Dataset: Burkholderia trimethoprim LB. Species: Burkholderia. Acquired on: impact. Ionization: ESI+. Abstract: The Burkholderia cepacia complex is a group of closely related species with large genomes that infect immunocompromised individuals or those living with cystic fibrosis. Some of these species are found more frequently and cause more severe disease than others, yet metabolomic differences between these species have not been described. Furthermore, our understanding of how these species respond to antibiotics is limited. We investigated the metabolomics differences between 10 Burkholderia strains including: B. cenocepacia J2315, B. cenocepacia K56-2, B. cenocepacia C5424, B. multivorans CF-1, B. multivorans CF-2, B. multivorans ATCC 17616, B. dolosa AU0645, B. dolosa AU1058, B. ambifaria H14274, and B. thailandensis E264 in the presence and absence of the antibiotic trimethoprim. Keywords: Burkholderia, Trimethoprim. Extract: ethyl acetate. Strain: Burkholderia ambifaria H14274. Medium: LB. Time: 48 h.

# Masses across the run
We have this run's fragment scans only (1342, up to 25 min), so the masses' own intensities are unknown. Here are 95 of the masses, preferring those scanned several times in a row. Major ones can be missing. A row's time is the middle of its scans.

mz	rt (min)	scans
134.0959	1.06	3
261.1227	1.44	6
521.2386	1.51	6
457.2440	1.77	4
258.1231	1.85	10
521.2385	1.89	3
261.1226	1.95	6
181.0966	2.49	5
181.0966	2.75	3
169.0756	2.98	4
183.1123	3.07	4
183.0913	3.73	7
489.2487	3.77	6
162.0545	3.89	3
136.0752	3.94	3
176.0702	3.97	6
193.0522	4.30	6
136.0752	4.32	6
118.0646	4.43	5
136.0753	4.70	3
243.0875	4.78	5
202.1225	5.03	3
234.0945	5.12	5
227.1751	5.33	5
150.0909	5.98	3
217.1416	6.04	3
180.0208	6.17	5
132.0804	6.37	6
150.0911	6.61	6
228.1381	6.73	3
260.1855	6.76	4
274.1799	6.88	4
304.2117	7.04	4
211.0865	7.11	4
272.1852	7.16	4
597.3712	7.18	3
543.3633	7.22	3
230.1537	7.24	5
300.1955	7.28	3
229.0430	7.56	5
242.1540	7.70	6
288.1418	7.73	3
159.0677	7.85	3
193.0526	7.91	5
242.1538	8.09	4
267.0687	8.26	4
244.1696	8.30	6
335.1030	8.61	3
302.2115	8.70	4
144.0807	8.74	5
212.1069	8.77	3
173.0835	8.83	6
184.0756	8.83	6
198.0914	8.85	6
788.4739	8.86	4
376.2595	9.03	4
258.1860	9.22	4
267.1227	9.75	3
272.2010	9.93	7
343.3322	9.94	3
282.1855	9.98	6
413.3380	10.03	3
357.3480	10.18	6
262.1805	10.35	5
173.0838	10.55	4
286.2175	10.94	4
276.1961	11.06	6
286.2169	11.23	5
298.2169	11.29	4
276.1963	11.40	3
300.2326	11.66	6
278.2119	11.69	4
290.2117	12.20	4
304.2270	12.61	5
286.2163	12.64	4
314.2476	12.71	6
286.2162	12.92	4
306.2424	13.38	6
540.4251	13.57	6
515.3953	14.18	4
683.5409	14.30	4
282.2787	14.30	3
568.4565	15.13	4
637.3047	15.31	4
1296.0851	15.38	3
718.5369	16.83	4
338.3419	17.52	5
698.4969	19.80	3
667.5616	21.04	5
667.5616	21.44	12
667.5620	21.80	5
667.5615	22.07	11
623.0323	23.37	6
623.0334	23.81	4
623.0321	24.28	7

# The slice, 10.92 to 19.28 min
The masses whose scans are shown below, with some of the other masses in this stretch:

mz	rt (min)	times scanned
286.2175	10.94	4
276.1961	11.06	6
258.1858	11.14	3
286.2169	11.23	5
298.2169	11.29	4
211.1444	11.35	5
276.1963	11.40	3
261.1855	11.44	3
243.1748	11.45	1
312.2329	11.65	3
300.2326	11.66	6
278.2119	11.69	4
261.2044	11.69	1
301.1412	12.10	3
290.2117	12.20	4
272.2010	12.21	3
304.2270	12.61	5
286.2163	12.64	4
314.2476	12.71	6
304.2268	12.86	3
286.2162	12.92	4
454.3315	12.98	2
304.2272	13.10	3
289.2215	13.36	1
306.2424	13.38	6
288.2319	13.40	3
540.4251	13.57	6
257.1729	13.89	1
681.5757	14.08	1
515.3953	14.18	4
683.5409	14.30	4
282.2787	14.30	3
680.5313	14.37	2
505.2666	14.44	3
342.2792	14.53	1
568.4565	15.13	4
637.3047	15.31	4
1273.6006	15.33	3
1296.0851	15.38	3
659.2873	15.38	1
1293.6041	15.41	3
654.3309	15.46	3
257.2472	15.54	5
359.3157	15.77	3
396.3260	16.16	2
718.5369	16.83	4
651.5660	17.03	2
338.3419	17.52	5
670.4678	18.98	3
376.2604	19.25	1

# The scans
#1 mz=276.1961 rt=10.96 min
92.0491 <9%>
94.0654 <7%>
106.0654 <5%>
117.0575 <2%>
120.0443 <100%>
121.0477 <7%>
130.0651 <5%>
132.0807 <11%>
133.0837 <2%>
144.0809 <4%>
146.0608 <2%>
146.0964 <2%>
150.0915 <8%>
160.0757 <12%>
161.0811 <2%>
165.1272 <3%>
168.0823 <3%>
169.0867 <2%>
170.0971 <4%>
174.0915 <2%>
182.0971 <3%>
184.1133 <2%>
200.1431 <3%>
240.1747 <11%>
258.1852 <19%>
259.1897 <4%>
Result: Ion C17H26NO2+, likely [M+H]+ of C17H25NO2; structure open.
Fragment ions: 258.1852 C17H24NO+ loss of H2O | 240.1747 C17H22N+ loss of 2 H2O | 160.0757 C10H10NO+ loss of C7H16O | 150.0915 C9H12NO+ loss of C8H14O | 144.0809 C10H10N+ loss of C7H16O2 | 132.0807 C9H10N+ loss of C8H16O2 | 130.0651 C9H8N+ loss of C8H18O2 | 120.0443 C7H6NO+ loss of C10H20O | 106.0654 C7H8N+ loss of C10H18O2 | 94.0654 C6H8N+ loss of C11H18O2 | 92.0491 C6H6N+ loss of C11H20O2

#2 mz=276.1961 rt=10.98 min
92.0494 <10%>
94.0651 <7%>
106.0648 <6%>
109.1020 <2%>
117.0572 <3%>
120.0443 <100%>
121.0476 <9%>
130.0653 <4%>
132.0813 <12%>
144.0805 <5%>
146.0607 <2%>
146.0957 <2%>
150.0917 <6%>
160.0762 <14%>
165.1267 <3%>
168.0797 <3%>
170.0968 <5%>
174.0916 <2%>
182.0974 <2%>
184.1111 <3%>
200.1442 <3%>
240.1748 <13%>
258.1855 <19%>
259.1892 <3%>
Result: Ion C17H26NO2+, likely [M+H]+ of C17H25NO2; structure open.
Fragment ions: 258.1855 C17H24NO+ loss of H2O | 240.1748 C17H22N+ loss of 2 H2O | 160.0762 C10H10NO+ loss of C7H16O | 150.0917 C9H12NO+ loss of C8H14O | 144.0805 C10H10N+ loss of C7H16O2 | 132.0813 C9H10N+ loss of C8H16O2 | 130.0653 C9H8N+ loss of C8H18O2 | 120.0443 C7H6NO+ loss of C10H20O | 106.0648 C7H8N+ loss of C10H18O2 | 94.0651 C6H8N+ loss of C11H18O2 | 92.0494 C6H6N+ loss of C11H20O2

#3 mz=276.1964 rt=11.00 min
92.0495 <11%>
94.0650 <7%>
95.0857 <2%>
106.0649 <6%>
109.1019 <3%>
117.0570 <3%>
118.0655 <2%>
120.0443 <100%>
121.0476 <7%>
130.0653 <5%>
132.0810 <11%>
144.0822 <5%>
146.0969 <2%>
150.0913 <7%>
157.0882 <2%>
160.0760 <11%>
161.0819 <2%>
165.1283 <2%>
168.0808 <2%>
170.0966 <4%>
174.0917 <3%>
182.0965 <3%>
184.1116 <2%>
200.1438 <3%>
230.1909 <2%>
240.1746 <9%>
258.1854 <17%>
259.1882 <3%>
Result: Ion C17H26NO2+, likely [M+H]+ of C17H25NO2; structure open.
Fragment ions: 258.1854 C17H24NO+ loss of H2O | 240.1746 C17H22N+ loss of 2 H2O | 160.0760 C10H10NO+ loss of C7H16O | 150.0913 C9H12NO+ loss of C8H14O | 132.0810 C9H10N+ loss of C8H16O2 | 130.0653 C9H8N+ loss of C8H18O2 | 120.0443 C7H6NO+ loss of C10H20O | 106.0649 C7H8N+ loss of C10H18O2 | 94.0650 C6H8N+ loss of C11H18O2 | 92.0495 C6H6N+ loss of C11H20O2

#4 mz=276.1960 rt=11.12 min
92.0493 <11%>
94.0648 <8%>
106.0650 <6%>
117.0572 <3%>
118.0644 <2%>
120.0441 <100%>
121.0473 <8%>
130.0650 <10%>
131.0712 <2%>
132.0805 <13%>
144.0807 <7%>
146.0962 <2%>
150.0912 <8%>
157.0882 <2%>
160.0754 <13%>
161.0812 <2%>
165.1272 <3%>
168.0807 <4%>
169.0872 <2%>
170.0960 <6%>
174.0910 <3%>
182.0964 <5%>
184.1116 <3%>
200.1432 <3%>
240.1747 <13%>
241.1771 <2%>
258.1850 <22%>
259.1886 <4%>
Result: Ion C17H26NO2+, likely [M+H]+ of C17H25NO2; structure open.
Fragment ions: 258.1850 C17H24NO+ loss of H2O | 240.1747 C17H22N+ loss of 2 H2O | 160.0754 C10H10NO+ loss of C7H16O | 150.0912 C9H12NO+ loss of C8H14O | 144.0807 C10H10N+ loss of C7H16O2 | 132.0805 C9H10N+ loss of C8H16O2 | 130.0650 C9H8N+ loss of C8H18O2 | 120.0441 C7H6NO+ loss of C10H20O | 106.0650 C7H8N+ loss of C10H18O2 | 94.0648 C6H8N+ loss of C11H18O2 | 92.0493 C6H6N+ loss of C11H20O2

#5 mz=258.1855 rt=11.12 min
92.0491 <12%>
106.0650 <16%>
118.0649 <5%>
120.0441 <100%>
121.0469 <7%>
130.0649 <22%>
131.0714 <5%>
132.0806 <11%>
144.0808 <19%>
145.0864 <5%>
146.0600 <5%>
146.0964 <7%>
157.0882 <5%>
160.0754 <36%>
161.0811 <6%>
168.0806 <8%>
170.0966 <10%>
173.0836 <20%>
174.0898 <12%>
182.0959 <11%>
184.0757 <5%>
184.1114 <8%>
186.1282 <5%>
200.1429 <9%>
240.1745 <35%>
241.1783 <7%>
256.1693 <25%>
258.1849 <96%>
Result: The ion is C17H24NO+.
Fragment ions: 258.1849 C17H24NO+ precursor | 240.1745 C17H22N+ loss of H2O | 200.1429 C14H18N+ loss of C3H6O | 186.1282 C13H16N+ loss of C4H8O | 184.1114 C13H14N+ loss of C4H10O | 173.0836 C11H11NO+• | 170.0966 C12H12N+ loss of C5H12O | 160.0754 C10H10NO+ loss of C7H14 | 146.0964 C10H12N+ loss of C7H12O | 146.0600 C9H8NO+ loss of C8H16 | 144.0808 C10H10N+ loss of C7H14O | 132.0806 C9H10N+ loss of C8H14O | 130.0649 C9H8N+ loss of C8H16O | 120.0441 C7H6NO+ loss of C10H18 | 118.0649 C8H8N+ loss of C9H16O | 106.0650 C7H8N+ loss of C10H16O | 92.0491 C6H6N+ loss of C11H18O

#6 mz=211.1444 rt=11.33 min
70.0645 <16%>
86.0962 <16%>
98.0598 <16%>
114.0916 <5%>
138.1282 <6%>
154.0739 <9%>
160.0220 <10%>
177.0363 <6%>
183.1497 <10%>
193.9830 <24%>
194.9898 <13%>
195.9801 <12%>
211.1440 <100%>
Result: The ion is C11H19N2O2+. Class: Carboxylic acids and derivatives.
Fragment ions: 211.1440 C11H19N2O2+ precursor | 183.1497 C10H19N2O+ loss of CO | 154.0739 C7H10N2O2+• | 138.1282 C9H16N+ loss of C2H3NO2 | 114.0916 C6H12NO+ loss of C5H7NO | 98.0598 C5H8NO+ loss of C6H11NO | 86.0962 C5H12N+ loss of C6H7NO2 | 70.0645 C4H8N+ loss of C7H11NO2

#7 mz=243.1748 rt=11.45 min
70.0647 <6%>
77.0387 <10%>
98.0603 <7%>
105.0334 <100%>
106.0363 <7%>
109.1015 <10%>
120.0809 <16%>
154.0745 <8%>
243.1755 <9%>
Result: Formula candidates: C17H23O+, score 0.69. If C17H23O+: peaks explained: 109.1015 C8H13+, 105.0334 C7H5O+, 77.0387 C6H5+. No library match.

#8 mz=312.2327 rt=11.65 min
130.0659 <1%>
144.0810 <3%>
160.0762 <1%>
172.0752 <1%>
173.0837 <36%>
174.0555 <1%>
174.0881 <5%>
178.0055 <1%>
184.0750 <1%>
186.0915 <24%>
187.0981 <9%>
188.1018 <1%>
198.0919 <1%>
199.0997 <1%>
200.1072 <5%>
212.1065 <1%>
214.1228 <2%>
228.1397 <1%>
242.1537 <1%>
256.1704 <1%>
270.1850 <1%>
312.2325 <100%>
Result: [M+H]+ of C21H29NO; a weak lead is CCCCCCCCC=CCc1[nH]c2ccccc2c(=O)c1C or something close to it. Class: Quinolines and derivatives.
Fragment ions: 312.2325 C21H30NO+ precursor | 214.1228 C14H16NO+ loss of C7H14 | 200.1072 C13H14NO+ loss of C8H16 | 187.0981 C12H13NO+• | 186.0915 C12H12NO+ loss of C9H18 | 173.0837 C11H11NO+• | 144.0810 C10H10N+ loss of C11H20O

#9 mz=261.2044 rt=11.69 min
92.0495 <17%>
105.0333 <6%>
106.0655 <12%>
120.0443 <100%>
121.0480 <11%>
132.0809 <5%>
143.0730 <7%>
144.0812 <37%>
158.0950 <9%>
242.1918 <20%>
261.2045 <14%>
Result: The ion is C17H26NO+. The selected precursor is its M+1 isotope peak.

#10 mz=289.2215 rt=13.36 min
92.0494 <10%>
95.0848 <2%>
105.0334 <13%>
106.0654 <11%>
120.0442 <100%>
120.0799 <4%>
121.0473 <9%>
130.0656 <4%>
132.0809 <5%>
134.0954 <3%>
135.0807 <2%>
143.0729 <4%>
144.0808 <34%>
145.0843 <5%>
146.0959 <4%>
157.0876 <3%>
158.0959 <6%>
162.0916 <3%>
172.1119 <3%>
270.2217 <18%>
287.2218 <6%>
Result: No confident formula. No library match.

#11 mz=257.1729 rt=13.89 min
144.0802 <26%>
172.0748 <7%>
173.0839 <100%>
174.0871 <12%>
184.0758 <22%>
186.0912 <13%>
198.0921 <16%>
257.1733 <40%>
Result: The ion is C17H22NO+. Class: Quinolines and derivatives. The selected precursor is its M+1 isotope peak.

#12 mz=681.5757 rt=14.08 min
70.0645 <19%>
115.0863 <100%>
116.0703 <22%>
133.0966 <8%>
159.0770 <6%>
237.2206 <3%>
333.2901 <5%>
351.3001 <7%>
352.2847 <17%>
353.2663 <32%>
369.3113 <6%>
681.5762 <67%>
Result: [M+H]+ of C40H76N2O6; a weak lead is CCCCCCCCCCCCCC(CC(=O)NC(CCCN)C(=O)O)OC(=O)CC(O)CCCCCCCC1CC1CCCCCC or something close to it. Class: Carboxylic acids and derivatives.
Fragment ions: 681.5762 C40H77N2O6+ precursor | 369.3113 C21H41N2O3+ | 352.2847 C21H38NO3+ | 351.3001 C21H39N2O2+ | 333.2901 C21H37N2O+ | 159.0770 C6H11N2O3+ | 133.0966 C5H13N2O2+ | 116.0703 C5H10NO2+ | 115.0863 C5H11N2O+ | 70.0645 C4H8N+

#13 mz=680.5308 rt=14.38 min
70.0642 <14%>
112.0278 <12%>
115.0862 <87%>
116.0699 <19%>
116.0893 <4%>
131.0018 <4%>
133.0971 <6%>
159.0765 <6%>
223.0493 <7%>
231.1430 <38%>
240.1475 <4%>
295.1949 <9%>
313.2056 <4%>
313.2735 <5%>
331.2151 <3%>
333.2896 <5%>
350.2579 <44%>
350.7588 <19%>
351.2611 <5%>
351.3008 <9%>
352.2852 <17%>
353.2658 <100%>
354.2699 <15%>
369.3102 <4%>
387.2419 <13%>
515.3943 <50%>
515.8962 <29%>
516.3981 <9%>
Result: Fragments with one fitting formula: 133.0971 C5H13N2O2+, 116.0699 C5H10NO2+, 115.0862 C5H11N2O+, 70.0642 C4H8N+. No confident formula. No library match.

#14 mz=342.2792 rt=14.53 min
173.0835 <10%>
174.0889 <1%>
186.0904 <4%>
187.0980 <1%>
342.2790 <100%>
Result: [M+H]+ of C23H35NO; a weak lead is Dihydroevocarpine, CCCCCCCCCCCCCc1cc(=O)c2ccccc2n1C or something close to it.
Fragment ions: 342.2790 C23H36NO+ precursor | 187.0980 C12H13NO+• | 186.0904 C12H12NO+ loss of C11H24 | 173.0835 C11H11NO+•

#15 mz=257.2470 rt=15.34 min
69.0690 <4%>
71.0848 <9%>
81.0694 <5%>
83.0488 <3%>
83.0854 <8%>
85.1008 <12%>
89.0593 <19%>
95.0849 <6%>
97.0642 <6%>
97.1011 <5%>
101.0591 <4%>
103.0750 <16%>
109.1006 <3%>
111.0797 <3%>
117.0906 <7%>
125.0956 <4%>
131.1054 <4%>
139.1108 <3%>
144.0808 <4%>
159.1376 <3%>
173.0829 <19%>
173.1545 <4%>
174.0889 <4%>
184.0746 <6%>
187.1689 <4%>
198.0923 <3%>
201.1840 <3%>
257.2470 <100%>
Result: The ion is C16H33O2+. Class: Fatty Acyls.
Fragment ions: 257.2470 C16H33O2+ precursor | 201.1840 C12H25O2+ loss of C4H8 | 187.1689 C11H23O2+ loss of C5H10 | 173.1545 C10H21O2+ loss of C6H12 | 159.1376 C9H19O2+ loss of C7H14 | 139.1108 C9H15O+ | 125.0956 C8H13O+ | 117.0906 C6H13O2+ loss of C10H20 | 111.0797 C7H11O+ | 109.1006 C8H13+ | 103.0750 C5H11O2+ loss of C11H22 | 101.0591 C5H9O2+ loss of C11H24 | 97.1011 C7H13+ loss of C9H20O2 | 97.0642 C6H9O+ | 95.0849 C7H11+ | 85.1008 C6H13+ loss of C10H20O2 | 83.0854 C6H11+ loss of C10H22O2 | 83.0488 C5H7O+ | 81.0694 C6H9+ | 71.0848 C5H11+ loss of C11H22O2 | 69.0690 C5H9+ loss of C11H24O2

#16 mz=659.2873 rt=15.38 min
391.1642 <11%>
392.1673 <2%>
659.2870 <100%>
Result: [M+Na]+ of C33H50O8P2; best candidate, uncertain: CC(C)(C)c1ccc(OP2(=O)OCC3(CO2)COP(=O)(Oc2ccc(C(C)(C)C)cc2C(C)(C)C)OC3)c(C(C)(C)C)c1. This ion alone may not settle the call.

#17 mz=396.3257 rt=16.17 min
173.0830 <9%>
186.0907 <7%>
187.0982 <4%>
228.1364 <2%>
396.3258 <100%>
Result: Ion C27H42NO+, likely [M+H]+ of C27H41NO; structure open. Class: Quinolines and derivatives.
Fragment ions: 396.3258 C27H42NO+ precursor | 187.0982 C12H13NO+• | 186.0907 C12H12NO+ | 173.0830 C11H11NO+•

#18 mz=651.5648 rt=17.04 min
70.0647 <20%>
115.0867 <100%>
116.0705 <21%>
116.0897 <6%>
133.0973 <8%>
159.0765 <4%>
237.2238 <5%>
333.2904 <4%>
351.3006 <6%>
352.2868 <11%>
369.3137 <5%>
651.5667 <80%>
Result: [M+H]+ of C39H74N2O5; a weak lead is CCCCCCCCC=CCCCCCCCCCCCC(=O)OC(CCCCC)CCCCCC(=O)NC(CCCN)C(=O)O or something close to it. Class: Carboxylic acids and derivatives.
Fragment ions: 651.5667 C39H75N2O5+ precursor | 352.2868 C24H36N2+• | 351.3006 C21H39N2O2+ | 333.2904 C21H37N2O+ | 133.0973 C5H13N2O2+ | 116.0705 C5H10NO2+ | 115.0867 C5H11N2O+ | 70.0647 C4H8N+

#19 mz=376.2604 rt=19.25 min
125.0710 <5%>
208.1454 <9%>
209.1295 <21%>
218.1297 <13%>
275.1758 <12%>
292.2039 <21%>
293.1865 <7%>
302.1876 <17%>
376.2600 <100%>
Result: [M+H]+ of C21H33N3O3; best candidate, uncertain: CC(C)(C)C(=O)Nc1cc(NC(=O)C(C)(C)C)cc(NC(=O)C(C)(C)C)c1. Class: Benzene and substituted derivatives.
Structure candidates for C21H33N3O3 [M+H]+, most likely first: 0.70 CC(C)(C)C(=O)Nc1cc(NC(=O)C(C)(C)C)cc(NC(=O)C(C)(C)C)c1 | 0.30 none of these
Fragment ions: 376.2600 C21H34N3O3+ precursor | 293.1865 C16H25N2O3+ loss of C5H9N | 292.2039 C18H28O3+• | 275.1758 C16H23N2O2+ loss of C5H11NO | 209.1295 C11H17N2O2+ loss of C10H17NO | 125.0710 C6H9N2O+

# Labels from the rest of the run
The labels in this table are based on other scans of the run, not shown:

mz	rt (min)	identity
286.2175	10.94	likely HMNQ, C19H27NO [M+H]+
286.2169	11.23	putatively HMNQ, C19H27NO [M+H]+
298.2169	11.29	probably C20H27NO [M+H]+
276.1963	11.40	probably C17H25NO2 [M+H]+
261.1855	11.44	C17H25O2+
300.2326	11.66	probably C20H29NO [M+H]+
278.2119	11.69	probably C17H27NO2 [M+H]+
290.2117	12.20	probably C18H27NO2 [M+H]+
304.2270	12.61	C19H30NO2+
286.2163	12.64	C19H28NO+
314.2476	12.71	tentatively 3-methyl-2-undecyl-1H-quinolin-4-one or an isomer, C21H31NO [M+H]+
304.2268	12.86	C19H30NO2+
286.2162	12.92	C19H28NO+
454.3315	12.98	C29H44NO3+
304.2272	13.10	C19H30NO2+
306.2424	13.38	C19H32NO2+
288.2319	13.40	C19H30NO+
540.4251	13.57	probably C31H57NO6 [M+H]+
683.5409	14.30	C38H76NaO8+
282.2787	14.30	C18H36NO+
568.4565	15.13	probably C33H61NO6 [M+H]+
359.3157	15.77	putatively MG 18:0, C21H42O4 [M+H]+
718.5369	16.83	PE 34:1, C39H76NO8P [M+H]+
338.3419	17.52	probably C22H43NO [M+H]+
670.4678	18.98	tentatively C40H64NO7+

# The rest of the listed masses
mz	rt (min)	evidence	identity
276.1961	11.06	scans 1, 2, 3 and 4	probably C17H25NO2 [M+H]+
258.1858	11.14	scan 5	C17H24NO+
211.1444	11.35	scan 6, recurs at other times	C11H19N2O2+ (perhaps background, or a peak's tail)
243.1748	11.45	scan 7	unknown
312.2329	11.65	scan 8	tentatively CCCCCCCCC=CCc1[nH]c2ccccc2c(=O)c1C or an isomer, C21H29NO [M+H]+
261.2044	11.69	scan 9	perhaps an isotope peak of C17H26NO+
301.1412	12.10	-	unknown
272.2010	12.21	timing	probably [M+H-H2O]+ of the molecule that gives 290.2117 (C18H27NO2)
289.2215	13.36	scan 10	unknown
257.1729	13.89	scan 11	perhaps an isotope peak of C17H22NO+
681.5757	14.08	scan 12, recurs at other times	tentatively CCCCCCCCCCCCCC(CC(=O)NC(CCCN)C(=O)O)OC(=O)CC(O)CCCCCCCC1CC1CCCCCC or an isomer, C40H76N2O6 [M+H]+ (perhaps background, or a peak's tail)
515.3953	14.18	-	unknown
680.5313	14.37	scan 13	unknown
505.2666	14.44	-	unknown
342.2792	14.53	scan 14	tentatively Dihydroevocarpine or an isomer, C23H35NO [M+H]+
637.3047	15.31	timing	probably [M+H]+ of the molecule that gives 659.2873 (C33H50O8P2), usually a lab contaminant
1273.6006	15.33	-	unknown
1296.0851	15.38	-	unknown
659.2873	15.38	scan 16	tentatively CC(C)(C)c1ccc(OP2(=O)OCC3(CO2)COP(=O)(Oc2ccc(C(C)(C)C)cc2C(C)(C)C)OC3)c(C(C)(C)C)c1, C33H50O8P2 [M+Na]+, usually a lab contaminant
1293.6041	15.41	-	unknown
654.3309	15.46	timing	probably [M+NH4]+ of the molecule that gives 659.2873 (C33H50O8P2), usually a lab contaminant
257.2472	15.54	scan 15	C16H33O2+
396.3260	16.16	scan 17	probably C27H41NO [M+H]+
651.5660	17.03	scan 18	tentatively CCCCCCCCC=CCCCCCCCCCCCC(=O)OC(CCCCC)CCCCCC(=O)NC(CCCN)C(=O)O or an isomer, C39H74N2O5 [M+H]+
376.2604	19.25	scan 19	tentatively CC(C)(C)C(=O)Nc1cc(NC(=O)C(C)(C)C)cc(NC(=O)C(C)(C)C)c1, C21H33N3O3 [M+H]+, usually a lab contaminant

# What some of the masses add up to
- At 12.20 min, 2 masses probably come from one molecule, C18H27NO2: 290.2117 [M+H]+ and 272.2010 [M+H-H2O]+.
- At 15.38 min, 3 masses probably come from one molecule, tentatively CC(C)(C)c1ccc(OP2(=O)OCC3(CO2)COP(=O)(Oc2ccc(C(C)(C)C)cc2C(C)(C)C)OC3)c(C(C)(C)C)c1 (C33H50O8P2), usually a lab contaminant: 659.2873 [M+Na]+, 637.3047 [M+H]+ and 654.3309 [M+NH4]+.